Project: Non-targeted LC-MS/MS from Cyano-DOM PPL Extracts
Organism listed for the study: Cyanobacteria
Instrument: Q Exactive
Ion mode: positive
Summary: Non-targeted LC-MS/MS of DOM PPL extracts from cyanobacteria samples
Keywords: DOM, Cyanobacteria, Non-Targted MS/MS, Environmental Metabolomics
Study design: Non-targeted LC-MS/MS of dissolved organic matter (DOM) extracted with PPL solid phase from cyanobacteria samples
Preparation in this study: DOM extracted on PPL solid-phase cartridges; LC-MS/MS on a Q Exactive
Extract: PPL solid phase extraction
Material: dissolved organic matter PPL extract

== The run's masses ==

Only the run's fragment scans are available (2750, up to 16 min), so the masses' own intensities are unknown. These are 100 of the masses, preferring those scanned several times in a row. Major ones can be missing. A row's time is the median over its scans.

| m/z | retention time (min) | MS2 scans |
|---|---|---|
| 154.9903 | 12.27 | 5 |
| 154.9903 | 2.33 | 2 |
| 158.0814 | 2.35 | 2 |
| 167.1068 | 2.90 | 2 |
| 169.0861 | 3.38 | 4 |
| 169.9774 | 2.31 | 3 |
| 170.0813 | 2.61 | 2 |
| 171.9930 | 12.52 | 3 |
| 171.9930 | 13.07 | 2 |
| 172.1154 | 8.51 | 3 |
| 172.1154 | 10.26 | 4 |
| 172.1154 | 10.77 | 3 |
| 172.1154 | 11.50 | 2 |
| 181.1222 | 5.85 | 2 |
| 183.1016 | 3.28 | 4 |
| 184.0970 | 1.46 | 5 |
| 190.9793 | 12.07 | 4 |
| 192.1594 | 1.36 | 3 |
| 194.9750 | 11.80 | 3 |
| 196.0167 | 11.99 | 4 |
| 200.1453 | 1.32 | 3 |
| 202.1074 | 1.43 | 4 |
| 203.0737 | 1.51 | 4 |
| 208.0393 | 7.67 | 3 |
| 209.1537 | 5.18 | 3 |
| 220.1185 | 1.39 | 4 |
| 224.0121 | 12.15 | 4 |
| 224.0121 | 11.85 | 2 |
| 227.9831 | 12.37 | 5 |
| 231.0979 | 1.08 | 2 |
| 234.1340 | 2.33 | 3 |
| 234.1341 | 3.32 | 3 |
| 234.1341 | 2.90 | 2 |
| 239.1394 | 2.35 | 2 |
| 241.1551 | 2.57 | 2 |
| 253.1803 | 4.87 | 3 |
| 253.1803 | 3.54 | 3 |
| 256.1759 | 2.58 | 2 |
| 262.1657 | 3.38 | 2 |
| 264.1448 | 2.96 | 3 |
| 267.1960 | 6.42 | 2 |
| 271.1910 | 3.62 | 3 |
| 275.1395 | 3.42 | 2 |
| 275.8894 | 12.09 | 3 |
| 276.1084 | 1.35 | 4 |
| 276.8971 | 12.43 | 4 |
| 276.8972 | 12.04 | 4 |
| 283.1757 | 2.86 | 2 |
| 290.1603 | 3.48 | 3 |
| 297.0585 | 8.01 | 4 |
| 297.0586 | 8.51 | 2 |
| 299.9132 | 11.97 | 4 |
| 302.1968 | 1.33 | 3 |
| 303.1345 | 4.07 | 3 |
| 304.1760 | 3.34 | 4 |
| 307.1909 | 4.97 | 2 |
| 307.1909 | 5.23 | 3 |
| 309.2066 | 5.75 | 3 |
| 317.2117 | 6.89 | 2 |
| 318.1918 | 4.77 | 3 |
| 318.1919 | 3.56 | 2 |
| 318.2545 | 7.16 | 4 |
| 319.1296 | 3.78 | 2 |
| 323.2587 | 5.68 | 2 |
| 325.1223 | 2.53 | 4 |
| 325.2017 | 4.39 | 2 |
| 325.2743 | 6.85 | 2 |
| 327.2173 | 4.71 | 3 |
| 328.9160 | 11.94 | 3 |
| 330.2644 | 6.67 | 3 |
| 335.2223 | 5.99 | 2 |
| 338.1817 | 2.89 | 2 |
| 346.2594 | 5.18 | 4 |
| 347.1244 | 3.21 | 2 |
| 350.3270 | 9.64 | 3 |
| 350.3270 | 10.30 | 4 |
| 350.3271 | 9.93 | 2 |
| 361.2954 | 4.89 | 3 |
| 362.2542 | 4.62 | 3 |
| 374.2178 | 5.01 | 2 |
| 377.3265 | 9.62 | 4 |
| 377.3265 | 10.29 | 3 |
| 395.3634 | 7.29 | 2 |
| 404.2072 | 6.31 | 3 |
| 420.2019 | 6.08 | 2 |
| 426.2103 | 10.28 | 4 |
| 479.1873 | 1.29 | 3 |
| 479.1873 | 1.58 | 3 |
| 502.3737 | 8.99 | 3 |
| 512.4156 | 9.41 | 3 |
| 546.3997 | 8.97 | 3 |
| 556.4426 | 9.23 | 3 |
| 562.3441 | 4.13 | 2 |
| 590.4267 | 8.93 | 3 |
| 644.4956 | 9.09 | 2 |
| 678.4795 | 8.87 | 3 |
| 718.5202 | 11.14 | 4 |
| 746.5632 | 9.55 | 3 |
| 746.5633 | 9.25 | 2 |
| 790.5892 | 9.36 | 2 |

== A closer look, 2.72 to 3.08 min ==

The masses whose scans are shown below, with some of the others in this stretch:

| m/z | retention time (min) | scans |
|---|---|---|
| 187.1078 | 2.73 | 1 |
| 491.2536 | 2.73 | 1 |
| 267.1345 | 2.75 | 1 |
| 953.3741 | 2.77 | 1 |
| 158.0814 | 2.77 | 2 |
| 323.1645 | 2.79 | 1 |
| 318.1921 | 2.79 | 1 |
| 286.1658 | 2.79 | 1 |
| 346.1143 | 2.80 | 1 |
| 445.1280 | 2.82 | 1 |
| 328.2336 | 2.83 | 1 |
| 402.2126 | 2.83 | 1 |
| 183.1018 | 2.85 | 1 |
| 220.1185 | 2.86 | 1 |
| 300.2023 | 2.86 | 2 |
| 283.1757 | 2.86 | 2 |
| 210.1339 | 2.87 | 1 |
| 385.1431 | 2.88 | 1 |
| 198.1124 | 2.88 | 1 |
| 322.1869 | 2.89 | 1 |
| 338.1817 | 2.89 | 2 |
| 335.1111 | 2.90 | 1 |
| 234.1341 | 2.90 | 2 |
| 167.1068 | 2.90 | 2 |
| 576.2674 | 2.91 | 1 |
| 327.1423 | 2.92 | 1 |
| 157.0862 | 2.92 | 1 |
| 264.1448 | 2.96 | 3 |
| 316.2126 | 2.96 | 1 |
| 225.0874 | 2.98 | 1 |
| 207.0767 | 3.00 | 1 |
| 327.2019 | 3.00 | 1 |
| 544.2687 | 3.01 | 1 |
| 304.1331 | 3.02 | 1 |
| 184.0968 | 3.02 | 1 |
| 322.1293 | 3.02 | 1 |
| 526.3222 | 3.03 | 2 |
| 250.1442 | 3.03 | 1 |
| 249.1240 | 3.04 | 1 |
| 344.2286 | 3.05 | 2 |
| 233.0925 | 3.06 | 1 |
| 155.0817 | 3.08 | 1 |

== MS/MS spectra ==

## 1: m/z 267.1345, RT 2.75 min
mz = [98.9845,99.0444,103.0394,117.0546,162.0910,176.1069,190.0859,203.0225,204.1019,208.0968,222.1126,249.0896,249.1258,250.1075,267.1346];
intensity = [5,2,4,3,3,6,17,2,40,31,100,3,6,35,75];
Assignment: Composition C13H19N2O4+; not identified further. (p = 0.93).
Peaks: m/z 267.1346 C13H19N2O4+ (precursor) | m/z 250.1075 C13H16NO4+ (NH3 lost) | m/z 222.1126 C12H16NO3+ (CH3NO lost) | m/z 208.0968 C11H14NO3+ (C2H5NO lost) | m/z 204.1019 C12H14NO2+ (CH5NO2 lost) | m/z 190.0859 C11H12NO2+ (C2H7NO2 lost) | m/z 176.1069 C11H14NO+ (C2H5NO3 lost)

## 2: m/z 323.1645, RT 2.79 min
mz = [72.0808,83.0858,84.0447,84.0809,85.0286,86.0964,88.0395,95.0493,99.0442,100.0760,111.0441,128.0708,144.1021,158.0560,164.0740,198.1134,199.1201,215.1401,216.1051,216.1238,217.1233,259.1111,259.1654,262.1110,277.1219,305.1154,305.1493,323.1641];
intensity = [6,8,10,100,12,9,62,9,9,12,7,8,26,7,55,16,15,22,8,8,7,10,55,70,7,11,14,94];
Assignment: Formula candidates: C13H27N2O5S+ 0.19. By mass alone: 144.1021 C7H14NO2+, 128.0708 C6H10NO2+, 111.0441 C6H7O2+, 100.0760 C5H10NO+, 99.0442 C5H7O2+, 95.0493 C6H7O+, 88.0395 C3H6NO2+, 86.0964 C5H12N+, 85.0286 C4H5O2+, 84.0809 C5H10N+, 84.0447 C4H6NO+, 83.0858 C6H11+, 72.0808 C4H10N+.

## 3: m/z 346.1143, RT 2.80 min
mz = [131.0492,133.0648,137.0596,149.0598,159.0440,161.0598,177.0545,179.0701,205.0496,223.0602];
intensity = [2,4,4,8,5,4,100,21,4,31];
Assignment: Composition C14H20NO9+; not identified further. (p = 0.96).
Peaks: m/z 223.0602 C11H11O5+ | m/z 179.0701 C10H11O3+ | m/z 177.0545 C10H9O3+ | m/z 161.0598 C10H9O2+ | m/z 159.0440 C10H7O2+ | m/z 149.0598 C9H9O2+ | m/z 133.0648 C9H9O+

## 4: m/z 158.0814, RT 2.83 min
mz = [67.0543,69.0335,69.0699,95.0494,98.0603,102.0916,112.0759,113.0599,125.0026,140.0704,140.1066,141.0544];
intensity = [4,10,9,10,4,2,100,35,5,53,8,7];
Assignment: Composition C7H12NO3+; not identified further. (p = 1.00).
Peaks: m/z 141.0544 C7H9O3+ (NH3 lost) | m/z 140.0704 C7H10NO2+ (H2O lost) | m/z 113.0599 C6H9O2+ (CH3NO lost) | m/z 112.0759 C6H10NO+ (CH2O2 lost) | m/z 95.0494 C6H7O+ (CH5NO2 lost) | m/z 69.0699 C5H9+ (C2H3NO3 lost) | m/z 69.0335 C4H5O+ (C3H7NO2 lost)

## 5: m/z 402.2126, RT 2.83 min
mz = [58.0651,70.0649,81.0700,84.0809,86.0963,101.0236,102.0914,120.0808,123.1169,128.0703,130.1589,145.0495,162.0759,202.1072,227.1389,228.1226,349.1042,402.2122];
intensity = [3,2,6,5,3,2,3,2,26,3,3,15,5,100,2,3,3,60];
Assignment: Ion C19H32NO8+, likely [M+H]+ of C19H31NO8; structure open. (p = 0.96).
Possible structures for C19H31NO8 [M+H]+ (probability): CC1(C)CC(OC(=O)CCC(=O)O)CC(C)(C)N1CCOC(=O)CCC(=O)O (in silico): 22% | none of these: 78%
Peaks: m/z 402.2122 C19H32NO8+ (precursor) | m/z 202.1072 C9H16NO4+ | m/z 162.0759 C6H12NO4+ | m/z 145.0495 C6H9O4+ | m/z 123.1169 C9H15+ | m/z 84.0809 C5H10N+ | m/z 81.0700 C6H9+

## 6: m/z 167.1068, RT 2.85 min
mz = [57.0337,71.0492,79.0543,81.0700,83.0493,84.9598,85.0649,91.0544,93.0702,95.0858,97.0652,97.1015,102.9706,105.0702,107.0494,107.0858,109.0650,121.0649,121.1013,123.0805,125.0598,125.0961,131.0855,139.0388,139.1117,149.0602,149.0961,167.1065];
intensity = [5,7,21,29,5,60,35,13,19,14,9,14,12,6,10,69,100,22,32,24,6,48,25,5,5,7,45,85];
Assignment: Composition C10H15O2+; not identified further. (p = 1.00).
Peaks: m/z 167.1065 C10H15O2+ (precursor) | m/z 149.0961 C10H13O+ (H2O lost) | m/z 139.1117 C9H15O+ (CO lost) | m/z 131.0855 C10H11+ (2 H2O lost) | m/z 125.0961 C8H13O+ (C2H2O lost) | m/z 125.0598 C7H9O2+ (C3H6 lost) | m/z 123.0805 C8H11O+ (C2H4O lost) | m/z 121.1013 C9H13+ (CH2O2 lost) | m/z 121.0649 C8H9O+ (C2H6O lost) | m/z 109.0650 C7H9O+ (C3H6O lost) | m/z 107.0858 C8H11+ (C2H4O2 lost) | m/z 107.0494 C7H7O+ (C3H8O lost) | m/z 105.0702 C8H9+ (C2H6O2 lost) | m/z 97.1015 C7H13+ (C3H2O2 lost) | m/z 97.0652 C6H9O+ (C4H6O lost) | m/z 95.0858 C7H11+ (C3H4O2 lost) | m/z 93.0702 C7H9+ (C3H6O2 lost) | m/z 91.0544 C7H7+ (C3H8O2 lost) | m/z 85.0649 C5H9O+ (C5H6O lost) | m/z 83.0493 C5H7O+ (C5H8O lost) | m/z 81.0700 C6H9+ (C4H6O2 lost) | m/z 79.0543 C6H7+ (C4H8O2 lost) | m/z 71.0492 C4H7O+ (C6H8O lost) | m/z 57.0337 C3H5O+

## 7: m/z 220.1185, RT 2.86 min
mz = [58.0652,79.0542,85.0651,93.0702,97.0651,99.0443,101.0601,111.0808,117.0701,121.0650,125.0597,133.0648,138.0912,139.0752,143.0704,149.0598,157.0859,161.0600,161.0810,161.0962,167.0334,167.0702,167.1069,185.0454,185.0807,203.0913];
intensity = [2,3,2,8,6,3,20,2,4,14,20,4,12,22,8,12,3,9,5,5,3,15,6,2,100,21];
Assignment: Composition C9H18NO5+; not identified further. (p = 1.00).
Peaks: m/z 203.0913 C9H15O5+ (NH3 lost) | m/z 185.0807 C9H13O4+ (H2O + NH3 lost) | m/z 167.0702 C9H11O3+ (2 H2O + NH3 lost) | m/z 161.0810 C7H13O4+ (C2H5NO lost) | m/z 149.0598 C9H9O2+ | m/z 143.0704 C7H11O3+ (C2H7NO2 lost) | m/z 139.0752 C8H11O2+ | m/z 125.0597 C7H9O2+ | m/z 121.0650 C8H9O+ | m/z 101.0601 C5H9O2+ | m/z 97.0651 C6H9O+ | m/z 93.0702 C7H9+

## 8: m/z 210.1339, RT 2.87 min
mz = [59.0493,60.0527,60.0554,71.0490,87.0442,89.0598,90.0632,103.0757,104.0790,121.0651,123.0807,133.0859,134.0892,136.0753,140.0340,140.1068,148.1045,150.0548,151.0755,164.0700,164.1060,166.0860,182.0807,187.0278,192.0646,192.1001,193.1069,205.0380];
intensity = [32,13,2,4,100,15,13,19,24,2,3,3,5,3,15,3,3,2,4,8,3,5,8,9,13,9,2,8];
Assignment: Ion C8H20NO5+, likely [M+NH4]+ of C8H16O5; structure open. (p = 0.97).
Peaks: m/z 103.0757 C5H11O2+ | m/z 89.0598 C4H9O2+ | m/z 87.0442 C4H7O2+ | m/z 59.0493 C3H7O+

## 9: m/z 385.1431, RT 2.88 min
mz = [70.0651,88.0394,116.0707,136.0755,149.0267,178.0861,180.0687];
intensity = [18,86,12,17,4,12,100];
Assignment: Ion C17H25N2O6S+, likely [M+H]+ of C17H24N2O6S; structure open. (p = 0.97). Likely class: Carboxylic acids and derivatives.
Possible structures for C17H24N2O6S [M+H]+ (probability): CC(=O)NC(Cc1ccc(O)cc1)C(=O)N(C)C(CC[S+](C)[O-])C(=O)O (in silico): 10% | none of these: 90%
Peaks: m/z 180.0687 C6H14NO3S+ | m/z 178.0861 C10H12NO2+ | m/z 149.0267 C5H9O3S+ | m/z 136.0755 C8H10NO+ | m/z 116.0707 C5H10NO2+ | m/z 88.0394 C3H6NO2+ | m/z 70.0651 C4H8N+

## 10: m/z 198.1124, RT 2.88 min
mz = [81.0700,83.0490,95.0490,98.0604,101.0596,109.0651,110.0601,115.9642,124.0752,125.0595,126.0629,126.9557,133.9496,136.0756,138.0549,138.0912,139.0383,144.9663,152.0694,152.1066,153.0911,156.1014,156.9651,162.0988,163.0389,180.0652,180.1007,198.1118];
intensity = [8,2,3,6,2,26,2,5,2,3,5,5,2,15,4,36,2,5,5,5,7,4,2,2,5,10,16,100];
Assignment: Composition C10H16NO3+; not identified further. Possibly formed in the source. (p = 0.99).
Peaks: m/z 198.1118 C10H16NO3+ (precursor) | m/z 156.1014 C8H14NO2+ (C2H2O lost) | m/z 153.0911 C9H13O2+ (CH3NO lost) | m/z 152.1066 C9H14NO+ (CH2O2 lost) | m/z 139.0383 C7H7O3+ (C3H9N lost) | m/z 138.0912 C8H12NO+ (C2H4O2 lost) | m/z 138.0549 C7H8NO2+ (C3H8O lost) | m/z 136.0756 C8H10NO+ (C2H6O2 lost) | m/z 125.0595 C7H9O2+ (C3H7NO lost) | m/z 124.0752 C7H10NO+ (C3H6O2 lost) | m/z 110.0601 C6H8NO+ (C4H8O2 lost) | m/z 109.0651 C7H9O+ (C3H7NO2 lost) | m/z 101.0596 C5H9O2+ (C5H7NO lost) | m/z 98.0604 C5H8NO+ | m/z 95.0490 C6H7O+ | m/z 83.0490 C5H7O+ | m/z 81.0700 C6H9+

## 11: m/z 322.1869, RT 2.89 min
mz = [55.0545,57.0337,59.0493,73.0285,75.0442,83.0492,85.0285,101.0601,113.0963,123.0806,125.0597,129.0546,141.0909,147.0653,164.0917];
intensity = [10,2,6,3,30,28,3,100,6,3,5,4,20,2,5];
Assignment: Ion C14H28NO7+, likely [M+NH4]+ of C14H24O7; structure open. (p = 0.97).
Peaks: m/z 164.0917 C6H14NO4+ | m/z 141.0909 C8H13O2+ | m/z 125.0597 C7H9O2+ | m/z 113.0963 C7H13O+ | m/z 101.0601 C5H9O2+ | m/z 83.0492 C5H7O+ | m/z 75.0442 C3H7O2+ | m/z 59.0493 C3H7O+ | m/z 55.0545 C4H7+

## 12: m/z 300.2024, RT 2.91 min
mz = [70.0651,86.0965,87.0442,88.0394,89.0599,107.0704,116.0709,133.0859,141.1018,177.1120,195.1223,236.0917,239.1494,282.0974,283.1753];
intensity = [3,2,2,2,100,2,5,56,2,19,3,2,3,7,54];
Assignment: Hexaethylene glycol, OCCOCCOCCOCCOCCOCCO; C12H26O7, [M+NH4]+. No standard was run. (p = 0.94). Likely class: Organooxygen compounds.
Possible structures for C12H26O7 [M+NH4]+ (probability): Hexaethylene glycol, OCCOCCOCCOCCOCCOCCO: 94% | none of these: 6%
Peaks: m/z 283.1753 C12H27O7+ (NH3 lost) | m/z 133.0859 C6H13O3+ (piece *CCOCCOCCO) | m/z 89.0599 C4H9O2+ (piece *CCOCCO)

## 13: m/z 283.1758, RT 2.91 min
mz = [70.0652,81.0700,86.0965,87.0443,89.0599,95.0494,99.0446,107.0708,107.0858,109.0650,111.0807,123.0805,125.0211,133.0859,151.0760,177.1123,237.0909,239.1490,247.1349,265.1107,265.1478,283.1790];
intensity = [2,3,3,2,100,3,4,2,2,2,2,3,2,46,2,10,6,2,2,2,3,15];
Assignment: Elutes with scan 12, and the two masses fit one molecule, C12H26O7, as [M+NH4]+ there and [M+H]+ here. C12H26O7, [M+H]+: Hexaethylene glycol or an isomer (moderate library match). C(COCCOCCOCCOCCO)OCCO.
Peaks: m/z 239.1490 C10H23O6+ (C2H4O lost) | m/z 177.1123 C8H17O4+ | m/z 133.0859 C6H13O3+ | m/z 89.0599 C4H9O2+ | m/z 87.0443 C4H7O2+

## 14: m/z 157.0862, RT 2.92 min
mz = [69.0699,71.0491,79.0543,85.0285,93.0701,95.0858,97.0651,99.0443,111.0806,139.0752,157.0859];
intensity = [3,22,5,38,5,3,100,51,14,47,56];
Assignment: Composition C8H13O3+; not identified further. (p = 1.00).
Peaks: m/z 157.0859 C8H13O3+ (precursor) | m/z 139.0752 C8H11O2+ (H2O lost) | m/z 111.0806 C7H11O+ (CH2O2 lost) | m/z 99.0443 C5H7O2+ (C3H6O lost) | m/z 97.0651 C6H9O+ (C2H4O2 lost) | m/z 93.0701 C7H9+ (CH2O2 + H2O lost) | m/z 85.0285 C4H5O2+ (C4H8O lost) | m/z 79.0543 C6H7+ (C2H6O3 lost) | m/z 71.0491 C4H7O+ (C4H6O2 lost)

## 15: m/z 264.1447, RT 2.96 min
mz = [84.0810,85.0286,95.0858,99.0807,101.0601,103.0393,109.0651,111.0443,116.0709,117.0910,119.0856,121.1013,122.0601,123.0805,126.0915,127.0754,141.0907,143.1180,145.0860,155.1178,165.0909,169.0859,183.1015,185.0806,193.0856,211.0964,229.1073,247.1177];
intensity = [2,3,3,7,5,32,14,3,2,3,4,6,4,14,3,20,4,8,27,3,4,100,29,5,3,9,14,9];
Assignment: Composition C11H22NO6+; not identified further. (p = 0.99).
Peaks: m/z 247.1177 C11H19O6+ (NH3 lost) | m/z 229.1073 C11H17O5+ (H2O + NH3 lost) | m/z 211.0964 C11H15O4+ (2 H2O + NH3 lost) | m/z 185.0806 C9H13O4+ | m/z 183.1015 C10H15O3+ | m/z 169.0859 C9H13O3+ | m/z 145.0860 C7H13O3+ | m/z 141.0907 C8H13O2+ | m/z 127.0754 C7H11O2+ | m/z 123.0805 C8H11O+ | m/z 121.1013 C9H13+ | m/z 119.0856 C9H11+ | m/z 109.0651 C7H9O+ | m/z 103.0393 C4H7O3+ | m/z 101.0601 C5H9O2+ | m/z 99.0807 C6H11O+

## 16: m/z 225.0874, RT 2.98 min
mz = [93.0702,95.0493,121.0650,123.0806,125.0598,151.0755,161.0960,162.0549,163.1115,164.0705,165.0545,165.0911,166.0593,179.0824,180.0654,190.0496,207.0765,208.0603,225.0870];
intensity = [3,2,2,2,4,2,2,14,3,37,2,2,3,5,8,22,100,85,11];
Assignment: Composition C10H13N2O4+; not identified further. (p = 1.00).
Peaks: m/z 225.0870 C10H13N2O4+ (precursor) | m/z 208.0603 C10H10NO4+ (NH3 lost) | m/z 207.0765 C10H11N2O3+ (H2O lost) | m/z 190.0496 C10H8NO3+ (H2O + NH3 lost) | m/z 180.0654 C9H10NO3+ (CH3NO lost) | m/z 179.0824 C9H11N2O2+ (CH2O2 lost) | m/z 164.0705 C9H10NO2+ (CH3NO2 lost) | m/z 162.0549 C9H8NO2+ (CH5NO2 lost)

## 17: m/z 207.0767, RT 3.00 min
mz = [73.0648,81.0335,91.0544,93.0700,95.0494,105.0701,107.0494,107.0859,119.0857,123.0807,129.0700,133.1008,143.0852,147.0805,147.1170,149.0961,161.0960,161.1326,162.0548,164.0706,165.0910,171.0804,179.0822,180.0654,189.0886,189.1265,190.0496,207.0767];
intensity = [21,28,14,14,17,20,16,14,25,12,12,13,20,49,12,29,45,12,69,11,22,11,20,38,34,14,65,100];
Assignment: Composition C10H11N2O3+; not identified further. (p = 0.99).
Peaks: m/z 207.0767 C10H11N2O3+ (precursor) | m/z 190.0496 C10H8NO3+ (NH3 lost) | m/z 180.0654 C9H10NO3+ (HCN lost) | m/z 179.0822 C9H11N2O2+ (CO lost) | m/z 164.0706 C9H10NO2+ (HNCO lost) | m/z 162.0548 C9H8NO2+ (CH3NO lost) | m/z 123.0807 C8H11O+ (C2N2O2 lost) | m/z 119.0857 C9H11+ (CN2O3 lost) | m/z 107.0859 C8H11+ (C2N2O3 lost) | m/z 107.0494 C7H7O+ | m/z 105.0701 C8H9+ | m/z 95.0494 C6H7O+ | m/z 93.0700 C7H9+ | m/z 91.0544 C7H7+ | m/z 81.0335 C5H5O+

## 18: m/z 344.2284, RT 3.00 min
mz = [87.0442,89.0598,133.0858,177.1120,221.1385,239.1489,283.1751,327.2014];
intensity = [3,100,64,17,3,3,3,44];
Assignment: heptaethylene glycol, OCCOCCOCCOCCOCCOCCOCCO; C14H30O8, [M+NH4]+. No standard was run. (p = 0.96). Likely class: Organooxygen compounds.
Possible structures for C14H30O8 [M+NH4]+ (probability): heptaethylene glycol, OCCOCCOCCOCCOCCOCCOCCO: 96% | none of these: 4%
Peaks: m/z 327.2014 C14H31O8+ (NH3 lost) | m/z 177.1120 C8H17O4+ (piece *CCOCCOCCOCCO) | m/z 133.0858 C6H13O3+ (piece *CCOCCOCCO) | m/z 89.0598 C4H9O2+ (piece *CCOCCO)

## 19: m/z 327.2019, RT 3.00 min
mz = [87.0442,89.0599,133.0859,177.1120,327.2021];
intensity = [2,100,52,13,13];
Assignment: Elutes with scan 18, and together they fit one molecule, C14H30O8, as [M+NH4]+ there and [M+H]+ here. That would make the ion C14H31O8+.
Peaks: m/z 327.2021 C14H31O8+ (precursor) | m/z 177.1120 C8H17O4+ | m/z 133.0859 C6H13O3+ | m/z 89.0599 C4H9O2+

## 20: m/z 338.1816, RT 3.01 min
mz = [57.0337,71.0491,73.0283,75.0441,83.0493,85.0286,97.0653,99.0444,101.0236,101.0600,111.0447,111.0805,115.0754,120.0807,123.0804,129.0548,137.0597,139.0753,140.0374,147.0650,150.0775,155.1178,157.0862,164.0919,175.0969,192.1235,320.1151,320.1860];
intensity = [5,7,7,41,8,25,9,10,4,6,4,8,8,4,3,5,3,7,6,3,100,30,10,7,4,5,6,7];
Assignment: Best ion formula, uncertain: C15H24N5O4+. (p = 0.55).
Possible structures for C15H23N5O4 [M+H]+ (probability): CCCCOC1C(O)C(CO)OC1n1cnc2c(NC)ncnc21: 20% | CCOC1C(CO)OC(n2cnc3c(NC)ncnc32)C1OCC: 12% | none of these: 68%
Peaks: m/z 164.0919 C6H14NO4+ | m/z 157.0862 C8H13O3+ | m/z 155.1178 C8H15N2O+ | m/z 150.0775 C6H8N5+ | m/z 139.0753 C8H11O2+ | m/z 129.0548 C6H9O3+ | m/z 120.0807 C8H10N+ | m/z 115.0754 C6H11O2+ | m/z 111.0805 C7H11O+ | m/z 111.0447 C6H7O2+ | m/z 101.0600 C5H9O2+ | m/z 99.0444 C5H7O2+ | m/z 97.0653 C6H9O+ | m/z 85.0286 C4H5O2+ | m/z 83.0493 C5H7O+ | m/z 75.0441 C3H7O2+ | m/z 73.0283 C3H5O2+ | m/z 71.0491 C4H7O+ | m/z 57.0337 C3H5O+

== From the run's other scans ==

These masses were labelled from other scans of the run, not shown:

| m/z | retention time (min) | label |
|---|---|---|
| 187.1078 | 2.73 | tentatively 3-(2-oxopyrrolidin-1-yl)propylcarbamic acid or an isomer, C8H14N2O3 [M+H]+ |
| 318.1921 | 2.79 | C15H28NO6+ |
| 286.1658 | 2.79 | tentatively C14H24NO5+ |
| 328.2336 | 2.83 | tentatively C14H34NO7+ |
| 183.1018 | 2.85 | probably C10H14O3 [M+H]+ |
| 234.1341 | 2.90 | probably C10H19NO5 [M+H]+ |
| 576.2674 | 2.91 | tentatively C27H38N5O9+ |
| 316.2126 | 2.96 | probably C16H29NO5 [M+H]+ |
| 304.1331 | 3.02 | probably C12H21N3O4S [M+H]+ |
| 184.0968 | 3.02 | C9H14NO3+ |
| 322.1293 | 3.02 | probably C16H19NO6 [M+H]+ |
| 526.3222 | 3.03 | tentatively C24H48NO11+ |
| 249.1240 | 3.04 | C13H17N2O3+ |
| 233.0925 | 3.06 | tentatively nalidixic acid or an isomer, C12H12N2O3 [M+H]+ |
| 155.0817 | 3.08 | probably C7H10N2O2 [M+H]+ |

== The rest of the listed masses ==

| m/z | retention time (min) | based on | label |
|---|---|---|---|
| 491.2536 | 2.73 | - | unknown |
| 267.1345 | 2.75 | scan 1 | C13H19N2O4+ |
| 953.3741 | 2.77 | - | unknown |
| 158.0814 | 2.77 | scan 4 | C7H12NO3+ |
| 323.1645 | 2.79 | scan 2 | unknown |
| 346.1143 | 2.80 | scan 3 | C14H20NO9+ |
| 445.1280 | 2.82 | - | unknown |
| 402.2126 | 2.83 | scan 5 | probably C19H31NO8 [M+H]+ |
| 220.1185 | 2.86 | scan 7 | C9H18NO5+ |
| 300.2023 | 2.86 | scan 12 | Hexaethylene glycol, C12H26O7 [M+NH4]+, usually a lab contaminant |
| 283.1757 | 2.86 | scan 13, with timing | probably [M+H]+ of the molecule that gives 300.2023 (Hexaethylene glycol), usually a lab contaminant |
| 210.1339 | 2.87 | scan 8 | probably C8H16O5 [M+NH4]+ |
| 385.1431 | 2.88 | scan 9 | probably C17H24N2O6S [M+H]+ |
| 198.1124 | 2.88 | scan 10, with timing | probably [M+H-2H2O]+ of the molecule that gives 234.1341 (C10H19NO5) |
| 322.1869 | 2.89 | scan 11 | probably C14H24O7 [M+NH4]+ |
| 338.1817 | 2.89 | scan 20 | tentatively C15H24N5O4+ |
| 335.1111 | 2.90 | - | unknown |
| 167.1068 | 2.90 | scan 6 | C10H15O2+ |
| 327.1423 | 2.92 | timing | probably [M+Na]+ of the molecule that gives 322.1869 (C14H24O7) |
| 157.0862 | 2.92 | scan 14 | C8H13O3+ |
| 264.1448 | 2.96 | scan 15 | C11H22NO6+ |
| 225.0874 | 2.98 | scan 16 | C10H13N2O4+ |
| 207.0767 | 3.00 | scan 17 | C10H11N2O3+ |
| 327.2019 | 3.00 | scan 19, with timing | probably [M+H]+ of the molecule that gives 344.2286 (heptaethylene glycol), usually a lab contaminant |
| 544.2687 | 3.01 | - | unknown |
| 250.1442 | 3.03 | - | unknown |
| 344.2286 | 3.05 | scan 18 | heptaethylene glycol, C14H30O8 [M+NH4]+, usually a lab contaminant |

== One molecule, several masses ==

- At 2.86 min, 2 masses probably come from one molecule, Hexaethylene glycol (C12H26O7), usually a lab contaminant: 300.2023 [M+NH4]+ and 283.1757 [M+H]+.
- At 2.89 min, 2 masses probably come from one molecule, C14H24O7: 322.1869 [M+NH4]+ and 327.1423 [M+Na]+.
- At 2.90 min, 2 masses probably come from one molecule, C10H19NO5: 234.1341 [M+H]+ and 198.1124 [M+H-2H2O]+.
- At 3.05 min, 2 masses probably come from one molecule, heptaethylene glycol (C14H30O8), usually a lab contaminant: 344.2286 [M+NH4]+ and 327.2019 [M+H]+.